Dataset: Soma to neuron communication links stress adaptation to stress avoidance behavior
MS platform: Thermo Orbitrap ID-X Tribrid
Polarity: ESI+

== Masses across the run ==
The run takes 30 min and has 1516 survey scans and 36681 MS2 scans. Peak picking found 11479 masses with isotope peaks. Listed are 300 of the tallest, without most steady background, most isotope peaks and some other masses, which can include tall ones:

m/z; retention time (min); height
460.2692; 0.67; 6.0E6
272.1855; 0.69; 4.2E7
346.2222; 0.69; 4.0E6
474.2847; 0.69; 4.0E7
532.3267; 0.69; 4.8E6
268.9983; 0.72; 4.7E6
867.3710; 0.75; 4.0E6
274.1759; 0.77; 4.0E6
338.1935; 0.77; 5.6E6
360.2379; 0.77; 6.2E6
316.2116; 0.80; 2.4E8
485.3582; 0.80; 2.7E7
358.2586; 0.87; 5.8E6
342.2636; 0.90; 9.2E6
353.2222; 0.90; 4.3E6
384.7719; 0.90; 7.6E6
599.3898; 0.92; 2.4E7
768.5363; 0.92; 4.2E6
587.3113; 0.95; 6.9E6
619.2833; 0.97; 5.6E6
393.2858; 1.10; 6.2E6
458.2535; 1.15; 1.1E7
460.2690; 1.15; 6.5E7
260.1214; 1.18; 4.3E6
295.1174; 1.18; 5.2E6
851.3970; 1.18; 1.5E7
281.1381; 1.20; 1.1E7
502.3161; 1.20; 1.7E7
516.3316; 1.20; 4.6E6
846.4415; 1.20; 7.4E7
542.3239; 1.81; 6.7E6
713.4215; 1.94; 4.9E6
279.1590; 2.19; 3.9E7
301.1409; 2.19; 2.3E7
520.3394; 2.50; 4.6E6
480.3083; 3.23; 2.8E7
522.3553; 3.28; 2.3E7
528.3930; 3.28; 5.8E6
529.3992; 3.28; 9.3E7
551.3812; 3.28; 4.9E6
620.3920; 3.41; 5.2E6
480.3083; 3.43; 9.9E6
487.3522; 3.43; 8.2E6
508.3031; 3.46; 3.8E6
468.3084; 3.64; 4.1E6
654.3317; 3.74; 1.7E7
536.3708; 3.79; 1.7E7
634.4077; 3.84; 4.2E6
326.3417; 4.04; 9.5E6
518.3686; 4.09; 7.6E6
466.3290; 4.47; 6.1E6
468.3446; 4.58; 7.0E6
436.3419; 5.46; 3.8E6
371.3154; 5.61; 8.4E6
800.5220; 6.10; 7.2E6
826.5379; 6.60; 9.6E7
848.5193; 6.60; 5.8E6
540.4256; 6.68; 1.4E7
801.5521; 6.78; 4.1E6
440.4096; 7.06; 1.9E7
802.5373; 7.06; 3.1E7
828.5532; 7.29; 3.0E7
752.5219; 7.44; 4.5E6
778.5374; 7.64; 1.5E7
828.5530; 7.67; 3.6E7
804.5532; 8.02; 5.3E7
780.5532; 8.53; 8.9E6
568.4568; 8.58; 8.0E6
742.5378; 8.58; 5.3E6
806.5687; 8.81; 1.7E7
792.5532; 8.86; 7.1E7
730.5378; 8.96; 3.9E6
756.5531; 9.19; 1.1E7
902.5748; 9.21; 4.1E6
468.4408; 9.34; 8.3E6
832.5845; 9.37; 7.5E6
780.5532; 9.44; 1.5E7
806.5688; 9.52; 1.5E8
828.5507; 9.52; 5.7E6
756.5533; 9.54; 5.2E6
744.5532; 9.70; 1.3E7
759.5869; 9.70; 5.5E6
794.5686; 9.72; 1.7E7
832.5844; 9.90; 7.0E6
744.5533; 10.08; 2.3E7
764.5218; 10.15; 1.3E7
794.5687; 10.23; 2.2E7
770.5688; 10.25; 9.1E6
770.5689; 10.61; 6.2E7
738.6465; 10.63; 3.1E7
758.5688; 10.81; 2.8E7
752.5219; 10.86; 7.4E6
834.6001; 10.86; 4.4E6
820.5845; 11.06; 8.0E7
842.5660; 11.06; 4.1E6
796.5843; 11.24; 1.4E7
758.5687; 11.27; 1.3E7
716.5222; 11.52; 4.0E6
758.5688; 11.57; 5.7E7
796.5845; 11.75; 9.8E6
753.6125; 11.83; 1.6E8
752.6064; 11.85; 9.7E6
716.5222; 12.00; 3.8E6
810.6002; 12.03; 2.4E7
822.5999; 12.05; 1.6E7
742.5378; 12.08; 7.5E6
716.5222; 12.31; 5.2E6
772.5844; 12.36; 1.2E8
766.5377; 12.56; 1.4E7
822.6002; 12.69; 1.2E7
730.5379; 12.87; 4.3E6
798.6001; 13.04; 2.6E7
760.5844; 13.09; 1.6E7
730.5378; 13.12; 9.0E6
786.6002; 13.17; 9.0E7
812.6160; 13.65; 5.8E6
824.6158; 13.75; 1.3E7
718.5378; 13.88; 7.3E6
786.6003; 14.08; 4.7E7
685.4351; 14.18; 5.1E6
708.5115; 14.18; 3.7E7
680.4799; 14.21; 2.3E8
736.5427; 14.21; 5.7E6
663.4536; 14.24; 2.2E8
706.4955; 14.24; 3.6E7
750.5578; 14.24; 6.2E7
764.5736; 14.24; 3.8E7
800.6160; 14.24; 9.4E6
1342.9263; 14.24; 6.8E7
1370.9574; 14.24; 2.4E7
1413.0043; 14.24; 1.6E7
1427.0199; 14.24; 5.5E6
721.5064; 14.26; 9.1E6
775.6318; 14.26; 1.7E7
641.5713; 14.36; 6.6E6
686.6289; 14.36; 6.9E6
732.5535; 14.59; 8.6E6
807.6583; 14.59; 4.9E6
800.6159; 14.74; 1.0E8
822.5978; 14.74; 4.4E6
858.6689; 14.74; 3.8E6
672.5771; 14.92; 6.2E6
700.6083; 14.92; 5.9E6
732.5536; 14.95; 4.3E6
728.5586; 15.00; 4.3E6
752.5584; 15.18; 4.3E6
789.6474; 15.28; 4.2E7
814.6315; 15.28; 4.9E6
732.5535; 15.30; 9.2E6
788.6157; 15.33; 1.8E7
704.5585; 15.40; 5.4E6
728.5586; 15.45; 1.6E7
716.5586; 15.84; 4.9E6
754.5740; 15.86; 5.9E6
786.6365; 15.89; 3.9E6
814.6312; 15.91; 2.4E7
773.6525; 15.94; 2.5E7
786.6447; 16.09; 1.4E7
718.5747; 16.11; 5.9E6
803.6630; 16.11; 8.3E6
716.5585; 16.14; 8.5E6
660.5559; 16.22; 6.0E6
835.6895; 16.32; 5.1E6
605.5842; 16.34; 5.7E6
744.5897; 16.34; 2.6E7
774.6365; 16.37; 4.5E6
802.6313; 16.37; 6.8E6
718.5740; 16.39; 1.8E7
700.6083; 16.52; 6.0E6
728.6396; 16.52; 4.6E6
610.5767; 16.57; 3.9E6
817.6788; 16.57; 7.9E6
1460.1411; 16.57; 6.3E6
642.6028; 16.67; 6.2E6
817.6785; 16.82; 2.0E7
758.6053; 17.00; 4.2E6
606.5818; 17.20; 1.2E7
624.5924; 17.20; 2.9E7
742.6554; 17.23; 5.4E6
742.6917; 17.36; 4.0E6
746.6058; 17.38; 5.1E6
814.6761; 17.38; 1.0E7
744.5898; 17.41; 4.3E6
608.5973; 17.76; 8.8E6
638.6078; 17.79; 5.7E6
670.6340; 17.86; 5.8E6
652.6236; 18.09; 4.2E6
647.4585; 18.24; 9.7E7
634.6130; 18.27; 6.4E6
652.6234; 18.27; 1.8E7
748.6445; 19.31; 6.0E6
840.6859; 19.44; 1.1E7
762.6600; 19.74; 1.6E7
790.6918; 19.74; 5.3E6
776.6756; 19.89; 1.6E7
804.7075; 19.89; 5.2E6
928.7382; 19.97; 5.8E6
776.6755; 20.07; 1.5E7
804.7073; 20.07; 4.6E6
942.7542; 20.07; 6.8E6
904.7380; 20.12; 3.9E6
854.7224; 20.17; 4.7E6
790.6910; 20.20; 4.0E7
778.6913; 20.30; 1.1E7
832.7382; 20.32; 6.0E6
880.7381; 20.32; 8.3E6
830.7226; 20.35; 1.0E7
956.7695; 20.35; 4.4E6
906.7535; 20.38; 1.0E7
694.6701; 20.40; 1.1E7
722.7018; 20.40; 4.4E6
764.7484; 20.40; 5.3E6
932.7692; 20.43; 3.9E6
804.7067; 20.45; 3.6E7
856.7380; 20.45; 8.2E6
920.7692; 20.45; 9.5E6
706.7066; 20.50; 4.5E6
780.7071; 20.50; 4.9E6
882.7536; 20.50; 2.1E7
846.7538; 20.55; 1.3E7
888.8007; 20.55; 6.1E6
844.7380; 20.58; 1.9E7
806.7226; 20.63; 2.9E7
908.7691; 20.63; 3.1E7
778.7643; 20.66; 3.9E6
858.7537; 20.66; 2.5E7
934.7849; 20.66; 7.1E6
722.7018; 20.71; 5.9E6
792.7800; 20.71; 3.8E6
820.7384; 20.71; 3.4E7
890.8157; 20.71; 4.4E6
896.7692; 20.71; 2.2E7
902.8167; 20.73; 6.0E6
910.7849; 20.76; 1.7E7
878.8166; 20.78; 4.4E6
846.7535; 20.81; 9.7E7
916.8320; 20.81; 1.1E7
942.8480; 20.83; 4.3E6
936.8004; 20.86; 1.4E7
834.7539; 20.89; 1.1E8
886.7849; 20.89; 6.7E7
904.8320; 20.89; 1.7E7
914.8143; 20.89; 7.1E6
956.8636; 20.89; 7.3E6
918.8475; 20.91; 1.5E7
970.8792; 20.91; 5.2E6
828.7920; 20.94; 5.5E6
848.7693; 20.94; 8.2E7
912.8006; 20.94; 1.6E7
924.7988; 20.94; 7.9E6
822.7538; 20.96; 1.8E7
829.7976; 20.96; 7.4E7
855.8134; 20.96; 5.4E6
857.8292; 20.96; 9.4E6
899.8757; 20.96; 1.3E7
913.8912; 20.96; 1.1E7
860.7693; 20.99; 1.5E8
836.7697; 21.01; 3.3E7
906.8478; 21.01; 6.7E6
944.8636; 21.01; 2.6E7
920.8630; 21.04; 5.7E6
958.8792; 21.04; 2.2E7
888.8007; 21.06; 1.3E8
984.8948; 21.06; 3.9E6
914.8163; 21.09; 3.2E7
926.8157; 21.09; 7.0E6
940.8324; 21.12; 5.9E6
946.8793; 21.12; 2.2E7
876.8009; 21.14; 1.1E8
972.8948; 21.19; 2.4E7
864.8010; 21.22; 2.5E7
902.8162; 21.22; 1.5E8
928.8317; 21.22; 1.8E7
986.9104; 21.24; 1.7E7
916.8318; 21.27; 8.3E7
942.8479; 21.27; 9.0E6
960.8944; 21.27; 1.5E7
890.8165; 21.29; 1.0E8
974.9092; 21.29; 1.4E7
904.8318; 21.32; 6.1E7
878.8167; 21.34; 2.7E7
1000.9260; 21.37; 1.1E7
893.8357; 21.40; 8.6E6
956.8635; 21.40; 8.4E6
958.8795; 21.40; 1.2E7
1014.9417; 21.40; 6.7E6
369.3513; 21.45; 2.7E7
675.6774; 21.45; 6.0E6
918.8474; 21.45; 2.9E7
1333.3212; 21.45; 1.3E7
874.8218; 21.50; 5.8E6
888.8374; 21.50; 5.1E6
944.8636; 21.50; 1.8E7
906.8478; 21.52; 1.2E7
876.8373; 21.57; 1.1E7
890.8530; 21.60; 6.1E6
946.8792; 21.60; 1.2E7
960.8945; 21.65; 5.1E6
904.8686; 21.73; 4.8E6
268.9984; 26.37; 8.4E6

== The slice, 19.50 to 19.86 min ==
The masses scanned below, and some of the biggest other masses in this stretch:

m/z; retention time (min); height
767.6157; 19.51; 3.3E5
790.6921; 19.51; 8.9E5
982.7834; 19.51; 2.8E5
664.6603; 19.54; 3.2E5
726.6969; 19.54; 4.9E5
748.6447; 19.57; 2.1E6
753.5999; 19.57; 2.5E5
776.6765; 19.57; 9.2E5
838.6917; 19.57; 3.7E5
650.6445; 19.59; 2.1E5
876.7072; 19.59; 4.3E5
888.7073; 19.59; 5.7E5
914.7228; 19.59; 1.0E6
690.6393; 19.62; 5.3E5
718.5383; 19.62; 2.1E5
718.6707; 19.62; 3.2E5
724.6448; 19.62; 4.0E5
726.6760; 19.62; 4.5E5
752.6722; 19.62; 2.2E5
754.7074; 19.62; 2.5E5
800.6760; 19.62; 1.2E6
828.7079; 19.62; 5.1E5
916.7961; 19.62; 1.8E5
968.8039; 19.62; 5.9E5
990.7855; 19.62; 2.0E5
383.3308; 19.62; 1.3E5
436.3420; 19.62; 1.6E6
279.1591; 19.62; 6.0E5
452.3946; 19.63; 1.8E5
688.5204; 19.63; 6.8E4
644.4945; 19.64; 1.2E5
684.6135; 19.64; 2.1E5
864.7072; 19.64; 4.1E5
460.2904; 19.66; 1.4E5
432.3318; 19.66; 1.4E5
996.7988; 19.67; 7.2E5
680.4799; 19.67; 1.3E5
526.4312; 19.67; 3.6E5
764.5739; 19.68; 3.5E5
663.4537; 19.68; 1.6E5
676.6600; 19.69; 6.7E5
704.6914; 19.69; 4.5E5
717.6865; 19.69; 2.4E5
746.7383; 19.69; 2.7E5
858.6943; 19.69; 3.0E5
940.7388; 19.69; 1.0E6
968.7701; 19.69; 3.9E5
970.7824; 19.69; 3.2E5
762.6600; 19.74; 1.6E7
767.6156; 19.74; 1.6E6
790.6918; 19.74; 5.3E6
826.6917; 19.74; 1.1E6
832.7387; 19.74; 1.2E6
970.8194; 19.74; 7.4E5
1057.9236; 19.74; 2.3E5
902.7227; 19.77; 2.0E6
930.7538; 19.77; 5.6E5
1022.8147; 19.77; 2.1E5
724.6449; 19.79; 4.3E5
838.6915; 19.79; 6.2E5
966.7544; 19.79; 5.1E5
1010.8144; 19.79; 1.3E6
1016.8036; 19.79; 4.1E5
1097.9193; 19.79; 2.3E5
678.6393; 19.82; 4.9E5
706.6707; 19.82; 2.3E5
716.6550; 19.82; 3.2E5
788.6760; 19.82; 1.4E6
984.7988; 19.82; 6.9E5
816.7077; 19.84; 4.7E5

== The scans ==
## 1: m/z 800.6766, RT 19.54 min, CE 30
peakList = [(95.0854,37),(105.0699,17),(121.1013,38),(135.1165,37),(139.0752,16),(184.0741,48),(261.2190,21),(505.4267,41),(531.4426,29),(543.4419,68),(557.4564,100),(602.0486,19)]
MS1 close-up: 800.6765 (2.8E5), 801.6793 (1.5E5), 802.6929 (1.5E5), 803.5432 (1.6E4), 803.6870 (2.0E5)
Level 3: TG 47:5 | C50H86O6 | [M+NH4]+.
Peak formulas, by exact mass: 557.4564 C36H61O4+; 139.0752 C8H11O2+; 135.1165 C10H15+; 121.1013 C9H13+; 105.0699 C8H9+; 95.0854 C7H11+

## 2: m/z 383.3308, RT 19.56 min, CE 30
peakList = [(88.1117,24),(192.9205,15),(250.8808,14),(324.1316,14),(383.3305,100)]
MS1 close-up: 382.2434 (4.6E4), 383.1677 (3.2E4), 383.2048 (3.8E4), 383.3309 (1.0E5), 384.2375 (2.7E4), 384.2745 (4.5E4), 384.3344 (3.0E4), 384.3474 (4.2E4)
Tentative composition C27H43O+. This scan alone may not settle the call. The spectrum may be mixed.

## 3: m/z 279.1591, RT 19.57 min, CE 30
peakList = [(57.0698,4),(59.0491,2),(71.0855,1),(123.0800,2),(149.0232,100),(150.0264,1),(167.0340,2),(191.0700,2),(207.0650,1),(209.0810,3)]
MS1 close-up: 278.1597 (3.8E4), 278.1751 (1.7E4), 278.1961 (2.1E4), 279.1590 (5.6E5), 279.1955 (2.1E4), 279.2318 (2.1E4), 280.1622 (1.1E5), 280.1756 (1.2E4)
Tentatively MEHP, CCCCC(CC)COC(=O)c1ccccc1C(=O)O (C16H22O4, [M+H]+). Confidence 0.65. Likely class: Benzene and substituted derivatives.
Peak formulas, by exact mass: 149.0232 C8H5O3+ (C8H18O lost)
Possible structures for C16H22O4 [M+H]+ (probability): 65% MEHP, CCCCC(CC)COC(=O)c1ccccc1C(=O)O; 4% Octyl hydrogen phthalate, CCCCCCCCOC(=O)c1ccccc1C(=O)O; 31% none of these

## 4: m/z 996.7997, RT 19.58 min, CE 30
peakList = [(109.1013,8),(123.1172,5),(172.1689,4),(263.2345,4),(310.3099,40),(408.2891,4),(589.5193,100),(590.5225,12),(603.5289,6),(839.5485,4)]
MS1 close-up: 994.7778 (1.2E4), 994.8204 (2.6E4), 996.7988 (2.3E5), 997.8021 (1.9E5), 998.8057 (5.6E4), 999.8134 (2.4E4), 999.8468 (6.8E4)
[M+H]+ of C58H110NO9P; a weak lead is CCCCCC=CCC=CCCCCCCCC(=O)OC(COC(=O)CCCCCCCCCCCCCCCC)COP(=O)(O)OCCNC(=O)CCCCCCCCCCCCCCCCC or something close to it. Confidence 0.53. Likely class: Glycerophospholipids.
Peak formulas, by exact mass: 589.5193 C38H69O4+; 408.2891 C27H38NO2+; 310.3099 C20H40NO+; 172.1689 C10H22NO+; 123.1172 C9H15+; 109.1013 C8H13+
Possible structures for C58H110NO9P [M+H]+ (probability): 19% CCCCCC=CCC=CCCCCCCCC(=O)OC(COC(=O)CCCCCCCCCCCCCCCC)COP(=O)(O)OCCNC(=O)CCCCCCCCCCCCCCCCC; 13% CCCCCC=CCC=CCCCCCCCC(=O)OCC(COP(=O)(O)OCCNC(=O)CCCCCCCCCCCCCCCCC)OC(=O)CCCCCCCCCCCCCCCC; 68% none of these

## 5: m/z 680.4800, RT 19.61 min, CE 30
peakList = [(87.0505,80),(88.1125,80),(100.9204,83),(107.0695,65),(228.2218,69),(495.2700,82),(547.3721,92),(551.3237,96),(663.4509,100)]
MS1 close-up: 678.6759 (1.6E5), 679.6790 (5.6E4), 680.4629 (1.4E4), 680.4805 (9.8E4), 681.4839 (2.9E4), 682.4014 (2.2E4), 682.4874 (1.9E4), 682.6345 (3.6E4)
Tentative composition C42H67NO4P+.

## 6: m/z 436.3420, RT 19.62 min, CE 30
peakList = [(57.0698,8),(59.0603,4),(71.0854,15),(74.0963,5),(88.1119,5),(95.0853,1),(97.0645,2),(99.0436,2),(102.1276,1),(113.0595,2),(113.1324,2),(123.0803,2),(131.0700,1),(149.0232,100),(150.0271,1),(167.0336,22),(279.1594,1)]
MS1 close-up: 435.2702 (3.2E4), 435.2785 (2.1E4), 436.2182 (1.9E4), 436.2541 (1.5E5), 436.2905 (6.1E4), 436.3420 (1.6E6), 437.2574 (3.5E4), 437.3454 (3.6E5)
Ion C26H46NO4+, likely [M+NH4]+ of C26H42O4; structure open. Confidence 0.92. Likely class: Benzene and substituted derivatives.
Peak formulas, by exact mass: 167.0336 C8H7O4+; 149.0232 C8H5O3+; 71.0854 C5H11+; 57.0698 C4H9+
Possible structures for C26H42O4 [M+NH4]+ (probability): 11% Dinonyl phthalate, CCCCCCCCCOC(=O)c1ccccc1C(=O)OCCCCCCCCC; 5% Octyl decyl phthalate, CCCCCCCCCCOC(=O)c1ccccc1C(=O)OCCCCCCCC; 4% 1-O-heptyl 2-O-undecyl benzene-1,2-dicarboxylate, CCCCCCCCCCCOC(=O)c1ccccc1C(=O)OCCCCCCC; 3% bis(2-ethylheptyl) benzene-1,2-dicarboxylate, CCCCCC(CC)COC(=O)c1ccccc1C(=O)OCC(CC)CCCCC; 77% none of these

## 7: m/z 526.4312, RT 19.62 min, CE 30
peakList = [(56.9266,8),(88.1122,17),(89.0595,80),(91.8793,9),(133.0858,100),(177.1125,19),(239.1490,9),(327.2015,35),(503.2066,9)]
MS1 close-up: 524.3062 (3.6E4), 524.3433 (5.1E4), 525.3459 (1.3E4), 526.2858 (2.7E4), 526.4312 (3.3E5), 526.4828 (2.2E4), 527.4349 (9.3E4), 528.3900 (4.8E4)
Ion C27H60NO8+, likely [M+NH4]+ of C27H56O8; structure open. Confidence 0.97. Likely class: Organooxygen compounds.
Peak formulas, by exact mass: 327.2015 C14H31O8+ (C13H29N lost); 239.1490 C10H23O6+
Possible structures for C27H56O8 [M+NH4]+ (probability): 19% CCCCCCCCCCCCCOCCOCCOCCOCCOCCOCCOCCO; 10% CCCCCCCCCCCC(C)OCCOCCOCCOCCOCCOCCOCCO (in silico); 71% none of these

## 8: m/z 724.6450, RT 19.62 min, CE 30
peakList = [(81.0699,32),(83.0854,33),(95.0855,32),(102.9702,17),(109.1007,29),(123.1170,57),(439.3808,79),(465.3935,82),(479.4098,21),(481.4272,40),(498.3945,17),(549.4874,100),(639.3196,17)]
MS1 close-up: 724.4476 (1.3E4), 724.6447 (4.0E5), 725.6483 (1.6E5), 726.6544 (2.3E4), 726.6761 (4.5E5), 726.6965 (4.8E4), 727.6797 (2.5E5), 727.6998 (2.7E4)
Ion C44H86NO6+, likely [M+NH4]+ of C44H82O6; structure open. Confidence 0.96. Likely class: Glycerolipids.
Peak formulas, by exact mass: 549.4874 C35H65O4+ (C9H21NO2 lost); 479.4098 C30H55O4+; 465.3935 C29H53O4+; 123.1170 C9H15+; 109.1007 C8H13+; 95.0855 C7H11+; 83.0854 C6H11+; 81.0699 C6H9+

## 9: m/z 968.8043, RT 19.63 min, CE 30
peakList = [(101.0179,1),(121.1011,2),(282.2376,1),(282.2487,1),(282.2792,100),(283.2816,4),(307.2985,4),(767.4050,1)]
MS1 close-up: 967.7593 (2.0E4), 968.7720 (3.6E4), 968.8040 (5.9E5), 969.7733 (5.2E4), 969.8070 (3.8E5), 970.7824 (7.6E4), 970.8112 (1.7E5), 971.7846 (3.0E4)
Tentative composition C57H111NO8P+. Confidence 0.65.
Peak formulas, by exact mass: 282.2792 C18H36NO+
Possible structures for C57H110NO8P [M+H]+ (probability): 25% CCCCCCCCC=CCCCCCCCC(=O)OC(COC=CCCCCCCCCCCCCCCCC)COP(=O)(O)OCCNC(=O)CCCCCCCCCCCCCCC; 4% CCCCCC=CCC=CCCCCCCCCCC(=O)OC(COCCCCCCCCCCCCCCCC)COP(=O)(O)OCCNC(=O)CCCCCCCCCCCCCCC; 3% CCCCC=CCCCCCCCC(=O)OC(COCCCCCCCCCCCCC=CCCCCCCCC)COP(=O)(O)OCCNC(=O)CCCCCCCCCCCCCCC; 68% none of these

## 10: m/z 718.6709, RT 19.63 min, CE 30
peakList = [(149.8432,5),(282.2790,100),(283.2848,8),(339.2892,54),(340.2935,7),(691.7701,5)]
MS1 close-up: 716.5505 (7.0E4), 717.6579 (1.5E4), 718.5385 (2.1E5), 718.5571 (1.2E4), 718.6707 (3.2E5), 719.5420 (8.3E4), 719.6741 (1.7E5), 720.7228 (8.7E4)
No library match. Ranked ion formulas (unconfirmed): C46H88NO4+ 0.82. Under C46H88NO4+: fragment formulas: 339.2892 C21H39O3+, 282.2790 C18H36NO+.

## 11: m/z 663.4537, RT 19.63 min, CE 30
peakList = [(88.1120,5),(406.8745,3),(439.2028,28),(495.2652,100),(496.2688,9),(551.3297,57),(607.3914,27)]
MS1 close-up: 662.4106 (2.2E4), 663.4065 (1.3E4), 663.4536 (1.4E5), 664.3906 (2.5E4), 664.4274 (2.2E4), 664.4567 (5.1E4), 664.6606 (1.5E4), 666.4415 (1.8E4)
[M+H]+ of C42H63O4P, probably Tris(2,4-di-tert-butylphenyl)phosphate, CC(C)(C)c1ccc(OP(=O)(Oc2ccc(C(C)(C)C)cc2C(C)(C)C)Oc2ccc(C(C)(C)C)cc2C(C)(C)C)c(C(C)(C)C)c1. Confidence 0.82. Likely class: Organic phosphoric acids and derivatives.
Peak formulas, by exact mass: 607.3914 C38H56O4P+ (C4H8 lost); 495.2652 C30H40O4P+ (C12H24 lost); 439.2028 C26H32O4P+
Possible structures for C42H63O4P [M+H]+ (probability): 82% Tris(2,4-di-tert-butylphenyl)phosphate, CC(C)(C)c1ccc(OP(=O)(Oc2ccc(C(C)(C)C)cc2C(C)(C)C)Oc2ccc(C(C)(C)C)cc2C(C)(C)C)c(C(C)(C)C)c1; 18% none of these

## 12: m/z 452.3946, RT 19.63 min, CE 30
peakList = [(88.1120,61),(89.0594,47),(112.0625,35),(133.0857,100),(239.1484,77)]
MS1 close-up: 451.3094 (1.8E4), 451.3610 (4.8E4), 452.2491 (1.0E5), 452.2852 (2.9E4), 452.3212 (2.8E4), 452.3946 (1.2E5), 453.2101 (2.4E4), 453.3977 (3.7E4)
Tentative composition C24H54NO6+. Confidence 0.62. The spectrum may be mixed.
Peak formulas, by exact mass: 239.1484 C10H23O6+

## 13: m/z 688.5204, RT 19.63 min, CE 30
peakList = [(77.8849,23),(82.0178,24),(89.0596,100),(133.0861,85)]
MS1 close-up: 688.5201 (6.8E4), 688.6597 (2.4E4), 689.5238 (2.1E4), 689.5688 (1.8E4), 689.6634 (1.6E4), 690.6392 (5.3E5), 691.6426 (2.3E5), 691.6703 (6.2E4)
Ion C34H74NO12+, likely [M+NH4]+ of C34H70O12; structure open. Confidence 0.72.
Peak formulas, by exact mass: 133.0861 C6H13O3+; 89.0596 C4H9O2+
Possible structures for C34H70O12 [M+NH4]+ (probability): 18% CCCCCCCCCCCCOCCOCCOCCOCCOCCOCCOCCOCCOCCOCCOCCO; 4% CCCCCCCOCCOCCOCCOCCOCCOCCOCCOCCOCCOCCOCCOCCCCC; 4% CCCCCCOCCOCCOCCOCCOCCOCCOCCOCCOCCOCCOCCOCCCCCC; 74% none of these

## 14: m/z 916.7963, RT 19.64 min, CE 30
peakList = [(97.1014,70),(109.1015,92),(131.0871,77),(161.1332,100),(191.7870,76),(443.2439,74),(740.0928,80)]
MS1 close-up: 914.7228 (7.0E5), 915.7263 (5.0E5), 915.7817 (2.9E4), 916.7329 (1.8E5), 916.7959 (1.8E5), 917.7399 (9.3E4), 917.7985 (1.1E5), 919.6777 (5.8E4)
Tentative composition C57H106NO7+. This scan alone may not settle the call.

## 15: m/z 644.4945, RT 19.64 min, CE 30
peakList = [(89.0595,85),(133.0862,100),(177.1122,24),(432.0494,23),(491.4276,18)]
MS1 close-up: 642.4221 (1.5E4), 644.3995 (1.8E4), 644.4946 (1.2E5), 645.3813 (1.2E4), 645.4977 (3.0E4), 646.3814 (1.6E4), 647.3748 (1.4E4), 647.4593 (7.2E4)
[M+NH4]+ of C32H66O11; a weak lead is CCCCCCCCCCCCOCCOCCOCCOCCOCCOCCOCCOCCOCCOCCO or something close to it. Confidence 0.52. Likely class: Organooxygen compounds.
Peak formulas, by exact mass: 177.1122 C8H17O4+; 133.0862 C6H13O3+; 89.0595 C4H9O2+

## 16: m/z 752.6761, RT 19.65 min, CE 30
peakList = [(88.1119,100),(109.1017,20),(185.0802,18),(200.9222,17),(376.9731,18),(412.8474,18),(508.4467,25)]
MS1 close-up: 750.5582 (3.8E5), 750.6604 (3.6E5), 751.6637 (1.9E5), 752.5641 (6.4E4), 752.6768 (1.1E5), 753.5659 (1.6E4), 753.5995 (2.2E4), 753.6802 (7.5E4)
Composition C46H90NO6+; not identified further. Confidence 0.95. Likely class: Glycerolipids. This scan alone may not settle the call.
Peak formulas, by exact mass: 185.0802 C9H13O4+; 109.1017 C8H13+

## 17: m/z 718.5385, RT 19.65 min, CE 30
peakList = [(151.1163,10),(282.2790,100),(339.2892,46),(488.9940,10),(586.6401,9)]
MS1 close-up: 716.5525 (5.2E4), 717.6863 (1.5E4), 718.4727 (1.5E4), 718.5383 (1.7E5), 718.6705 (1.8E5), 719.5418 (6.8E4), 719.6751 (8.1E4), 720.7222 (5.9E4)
Composition C39H77NO8P+; not identified further. Confidence 0.96. Likely class: Glycerophospholipids.
Peak formulas, by exact mass: 339.2892 C21H39O3+; 282.2790 C18H36NO+

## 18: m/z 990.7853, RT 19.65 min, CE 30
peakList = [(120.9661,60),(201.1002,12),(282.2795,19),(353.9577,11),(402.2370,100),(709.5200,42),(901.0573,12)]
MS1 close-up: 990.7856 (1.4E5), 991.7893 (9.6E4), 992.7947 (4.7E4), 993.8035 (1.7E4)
Tentative composition C57H110NNaO8P+. This ion alone may not settle the call. Confidence 0.78.
Peak formulas, by exact mass: 402.2370 C18H38NNaO5P+; 282.2795 C18H36NO+

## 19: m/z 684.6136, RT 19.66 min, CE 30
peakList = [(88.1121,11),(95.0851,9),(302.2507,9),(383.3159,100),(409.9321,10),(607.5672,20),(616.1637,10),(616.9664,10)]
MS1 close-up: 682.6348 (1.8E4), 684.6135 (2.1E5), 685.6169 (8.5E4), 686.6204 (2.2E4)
Ion C41H82NO6+, likely [M+NH4]+ of C41H78O6; structure open. Confidence 0.97. Likely class: Glycerolipids.
Peak formulas, by exact mass: 383.3159 C23H43O4+; 95.0851 C7H11+

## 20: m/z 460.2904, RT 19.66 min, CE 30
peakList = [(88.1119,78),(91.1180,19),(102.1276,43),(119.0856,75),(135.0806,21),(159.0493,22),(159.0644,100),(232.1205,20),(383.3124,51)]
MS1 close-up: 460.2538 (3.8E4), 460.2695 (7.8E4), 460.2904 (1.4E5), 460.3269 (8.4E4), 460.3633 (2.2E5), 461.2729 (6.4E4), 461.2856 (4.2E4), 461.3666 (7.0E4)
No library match. Formula: undetermined. Low-mass fragments fit 135.0806 C9H11O+, 119.0856 C9H11+, 102.1276 C6H16N+, 88.1119 C5H14N+. The spectrum may be mixed.

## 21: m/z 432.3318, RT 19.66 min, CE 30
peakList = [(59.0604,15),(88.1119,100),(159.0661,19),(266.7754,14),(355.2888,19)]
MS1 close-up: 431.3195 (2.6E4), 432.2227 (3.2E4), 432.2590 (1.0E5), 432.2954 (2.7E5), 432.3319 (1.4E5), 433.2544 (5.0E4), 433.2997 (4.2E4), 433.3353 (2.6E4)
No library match. Ranked ion formulas (unconfirmed): C23H46NO6+ 0.11. Low-mass fragments fit 159.0661 C8H7N4+, 88.1119 C5H14N+, 59.0604 C2H7N2+. The spectrum may be mixed.

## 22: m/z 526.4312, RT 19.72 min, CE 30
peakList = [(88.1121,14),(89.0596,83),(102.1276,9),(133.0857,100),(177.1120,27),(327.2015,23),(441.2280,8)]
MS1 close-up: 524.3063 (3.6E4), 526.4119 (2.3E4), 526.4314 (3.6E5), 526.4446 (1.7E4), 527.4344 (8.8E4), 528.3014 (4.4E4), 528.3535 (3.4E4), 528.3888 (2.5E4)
Ion C27H60NO8+, likely [M+NH4]+ of C27H56O8; structure open. Confidence 0.97. Likely class: Organooxygen compounds.
Peak formulas, by exact mass: 327.2015 C14H31O8+ (C13H29N lost)
Possible structures for C27H56O8 [M+NH4]+ (probability): 19% CCCCCCCCCCCCCOCCOCCOCCOCCOCCOCCOCCO; 10% CCCCCCCCCCCC(C)OCCOCCOCCOCCOCCOCCOCCO (in silico); 71% none of these

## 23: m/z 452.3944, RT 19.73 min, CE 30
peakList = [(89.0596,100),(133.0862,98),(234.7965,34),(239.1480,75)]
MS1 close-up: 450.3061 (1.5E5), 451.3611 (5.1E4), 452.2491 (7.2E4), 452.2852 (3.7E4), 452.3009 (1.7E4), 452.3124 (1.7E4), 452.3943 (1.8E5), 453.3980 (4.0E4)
Ion C24H54NO6+, likely [M+NH4]+ of C24H50O6; structure open. Confidence 0.71.
Peak formulas, by exact mass: 239.1480 C10H23O6+
Possible structures for C24H50O6 [M+NH4]+ (probability): 26% CCCCCCCCCCCCCCOCCOCCOCCOCCOCCO; 74% none of these

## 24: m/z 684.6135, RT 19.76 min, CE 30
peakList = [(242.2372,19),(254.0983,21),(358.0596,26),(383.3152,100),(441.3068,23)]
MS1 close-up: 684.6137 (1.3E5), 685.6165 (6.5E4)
Ion C41H82NO6+, likely [M+NH4]+ of C41H78O6; structure open. Confidence 0.72. Likely class: Glycerolipids.
Peak formulas, by exact mass: 383.3152 C23H43O4+

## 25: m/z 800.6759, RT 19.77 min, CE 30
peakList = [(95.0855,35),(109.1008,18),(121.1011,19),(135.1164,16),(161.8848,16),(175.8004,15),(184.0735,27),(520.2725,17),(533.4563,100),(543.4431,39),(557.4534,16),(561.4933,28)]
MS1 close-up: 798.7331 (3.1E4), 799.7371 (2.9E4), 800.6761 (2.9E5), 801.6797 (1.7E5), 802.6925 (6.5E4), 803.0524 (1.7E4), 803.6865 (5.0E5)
Tentative composition C50H90NO6+.
Peak formulas, by exact mass: 533.4563 C34H61O4+; 135.1164 C10H15+; 121.1011 C9H13+; 109.1008 C8H13+; 95.0855 C7H11+

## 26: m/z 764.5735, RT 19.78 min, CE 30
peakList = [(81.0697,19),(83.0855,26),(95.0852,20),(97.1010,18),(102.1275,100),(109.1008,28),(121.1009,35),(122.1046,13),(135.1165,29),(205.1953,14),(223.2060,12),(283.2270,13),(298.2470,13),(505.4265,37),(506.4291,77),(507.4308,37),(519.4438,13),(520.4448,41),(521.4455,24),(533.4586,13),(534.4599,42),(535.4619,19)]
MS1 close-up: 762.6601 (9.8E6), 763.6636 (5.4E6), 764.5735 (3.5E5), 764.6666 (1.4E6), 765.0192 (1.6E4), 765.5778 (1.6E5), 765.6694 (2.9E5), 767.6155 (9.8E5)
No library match. Formula: undetermined. Low-mass fragments fit 135.1165 C10H15+, 121.1009 C9H13+, 109.1008 C8H13+, 102.1275 C6H16N+, 97.1010 C7H13+, 95.0852 C7H11+, 83.0855 C6H11+, 81.0697 C6H9+. The spectrum may be mixed.

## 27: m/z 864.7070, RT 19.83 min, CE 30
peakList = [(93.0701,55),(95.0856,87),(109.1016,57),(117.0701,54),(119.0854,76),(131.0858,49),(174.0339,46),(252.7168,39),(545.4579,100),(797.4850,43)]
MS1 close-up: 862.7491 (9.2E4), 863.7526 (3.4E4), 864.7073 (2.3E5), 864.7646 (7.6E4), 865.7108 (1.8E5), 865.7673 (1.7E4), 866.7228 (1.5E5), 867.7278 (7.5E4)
Tentative composition C55H94NO6+. Confidence 0.75.
Peak formulas, by exact mass: 545.4579 C38H59NO+•; 131.0858 C10H11+; 119.0854 C9H11+; 117.0701 C9H9+; 109.1016 C8H13+; 95.0856 C7H11+; 93.0701 C7H9+

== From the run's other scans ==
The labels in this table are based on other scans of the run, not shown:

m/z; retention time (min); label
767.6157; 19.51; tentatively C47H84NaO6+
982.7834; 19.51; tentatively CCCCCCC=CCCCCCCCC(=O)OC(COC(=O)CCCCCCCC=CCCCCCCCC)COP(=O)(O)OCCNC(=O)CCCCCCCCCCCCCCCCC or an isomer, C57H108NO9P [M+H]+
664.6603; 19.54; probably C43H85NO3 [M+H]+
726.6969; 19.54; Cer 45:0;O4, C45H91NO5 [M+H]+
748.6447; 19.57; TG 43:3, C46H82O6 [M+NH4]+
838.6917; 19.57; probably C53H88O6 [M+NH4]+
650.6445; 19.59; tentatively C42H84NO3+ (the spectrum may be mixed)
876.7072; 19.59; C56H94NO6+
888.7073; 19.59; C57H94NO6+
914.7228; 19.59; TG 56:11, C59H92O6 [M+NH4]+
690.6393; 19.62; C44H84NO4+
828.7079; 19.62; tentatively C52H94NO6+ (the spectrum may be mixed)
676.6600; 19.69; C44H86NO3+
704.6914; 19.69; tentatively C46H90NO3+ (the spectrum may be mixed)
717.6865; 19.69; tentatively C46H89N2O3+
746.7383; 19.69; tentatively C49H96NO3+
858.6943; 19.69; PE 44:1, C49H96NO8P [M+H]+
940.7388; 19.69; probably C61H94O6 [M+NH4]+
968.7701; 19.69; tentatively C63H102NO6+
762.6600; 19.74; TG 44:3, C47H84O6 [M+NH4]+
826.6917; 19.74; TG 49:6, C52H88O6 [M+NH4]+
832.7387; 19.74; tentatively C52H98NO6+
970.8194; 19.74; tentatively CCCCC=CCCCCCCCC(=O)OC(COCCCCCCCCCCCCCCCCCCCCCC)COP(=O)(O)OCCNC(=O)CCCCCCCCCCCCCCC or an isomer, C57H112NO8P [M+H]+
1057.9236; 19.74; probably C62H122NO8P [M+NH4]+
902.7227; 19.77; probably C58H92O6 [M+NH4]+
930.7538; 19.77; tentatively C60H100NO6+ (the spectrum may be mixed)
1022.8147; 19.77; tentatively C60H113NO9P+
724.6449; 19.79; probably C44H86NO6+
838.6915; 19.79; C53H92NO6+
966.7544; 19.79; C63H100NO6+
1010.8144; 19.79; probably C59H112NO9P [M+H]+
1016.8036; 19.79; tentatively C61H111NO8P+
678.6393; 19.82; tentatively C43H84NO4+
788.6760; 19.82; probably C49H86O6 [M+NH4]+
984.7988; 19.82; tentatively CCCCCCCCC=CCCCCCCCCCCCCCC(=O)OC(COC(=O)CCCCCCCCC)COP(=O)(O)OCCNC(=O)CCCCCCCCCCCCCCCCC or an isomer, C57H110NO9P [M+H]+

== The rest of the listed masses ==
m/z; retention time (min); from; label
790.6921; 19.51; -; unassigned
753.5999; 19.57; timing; probably [M+Na]+ of the molecule that gives 748.6447 (TG 43:3)
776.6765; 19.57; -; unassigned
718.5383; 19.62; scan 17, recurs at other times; C39H77NO8P+ (perhaps background, or a peak's tail)
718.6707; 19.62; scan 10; unassigned
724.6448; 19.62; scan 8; probably C44H82O6 [M+NH4]+
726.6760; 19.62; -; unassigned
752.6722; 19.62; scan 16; probably C46H90NO6+
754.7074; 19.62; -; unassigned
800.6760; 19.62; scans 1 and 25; TG 47:5, C50H86O6 [M+NH4]+
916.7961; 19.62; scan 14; tentatively C57H106NO7+
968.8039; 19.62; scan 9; tentatively C57H111NO8P+
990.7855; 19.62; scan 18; tentatively C57H110NNaO8P+
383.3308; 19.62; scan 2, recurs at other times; tentatively C27H43O+ (the spectrum may be mixed) (perhaps background, or a peak's tail)
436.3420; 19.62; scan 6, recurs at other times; probably C26H42O4 [M+NH4]+ (perhaps background, or a peak's tail)
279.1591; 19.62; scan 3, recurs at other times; tentatively MEHP, C16H22O4 [M+H]+, usually a lab contaminant (perhaps background, or a peak's tail)
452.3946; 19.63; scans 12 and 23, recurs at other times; probably C24H50O6 [M+NH4]+ (perhaps background, or a peak's tail)
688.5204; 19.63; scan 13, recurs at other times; probably C34H70O12 [M+NH4]+ (perhaps background, or a peak's tail)
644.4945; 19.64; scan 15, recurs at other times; tentatively CCCCCCCCCCCCOCCOCCOCCOCCOCCOCCOCCOCCOCCOCCO or an isomer, C32H66O11 [M+NH4]+, usually a lab contaminant (perhaps background, or a peak's tail)
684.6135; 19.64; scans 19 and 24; probably C41H78O6 [M+NH4]+
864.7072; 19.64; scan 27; tentatively C55H94NO6+
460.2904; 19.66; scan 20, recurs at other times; unassigned (perhaps background, or a peak's tail)
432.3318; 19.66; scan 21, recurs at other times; unassigned (perhaps background, or a peak's tail)
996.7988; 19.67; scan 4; tentatively CCCCCC=CCC=CCCCCCCCC(=O)OC(COC(=O)CCCCCCCCCCCCCCCC)COP(=O)(O)OCCNC(=O)CCCCCCCCCCCCCCCCC or an isomer, C58H110NO9P [M+H]+
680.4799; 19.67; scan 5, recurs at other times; tentatively C42H67NO4P+ (perhaps background, or a peak's tail)
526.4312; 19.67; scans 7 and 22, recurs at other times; probably C27H56O8 [M+NH4]+ (perhaps background, or a peak's tail)
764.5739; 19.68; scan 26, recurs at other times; unassigned (perhaps background, or a peak's tail)
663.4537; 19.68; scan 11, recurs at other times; likely Tris(2,4-di-tert-butylphenyl)phosphate, C42H63O4P [M+H]+, usually a lab contaminant (perhaps background, or a peak's tail)
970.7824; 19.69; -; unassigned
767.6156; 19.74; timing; probably [M+Na]+ of the molecule that gives 762.6600 (TG 44:3)
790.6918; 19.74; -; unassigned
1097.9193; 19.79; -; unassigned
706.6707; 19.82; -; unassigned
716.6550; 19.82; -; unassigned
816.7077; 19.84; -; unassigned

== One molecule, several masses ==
- At 19.57 min, 2 masses probably come from one molecule, TG 43:3 (C46H82O6): 748.6447 [M+NH4]+ and 753.5999 [M+Na]+.
- At 19.74 min, 2 masses probably come from one molecule, TG 44:3 (C47H84O6): 762.6600 [M+NH4]+ and 767.6156 [M+Na]+.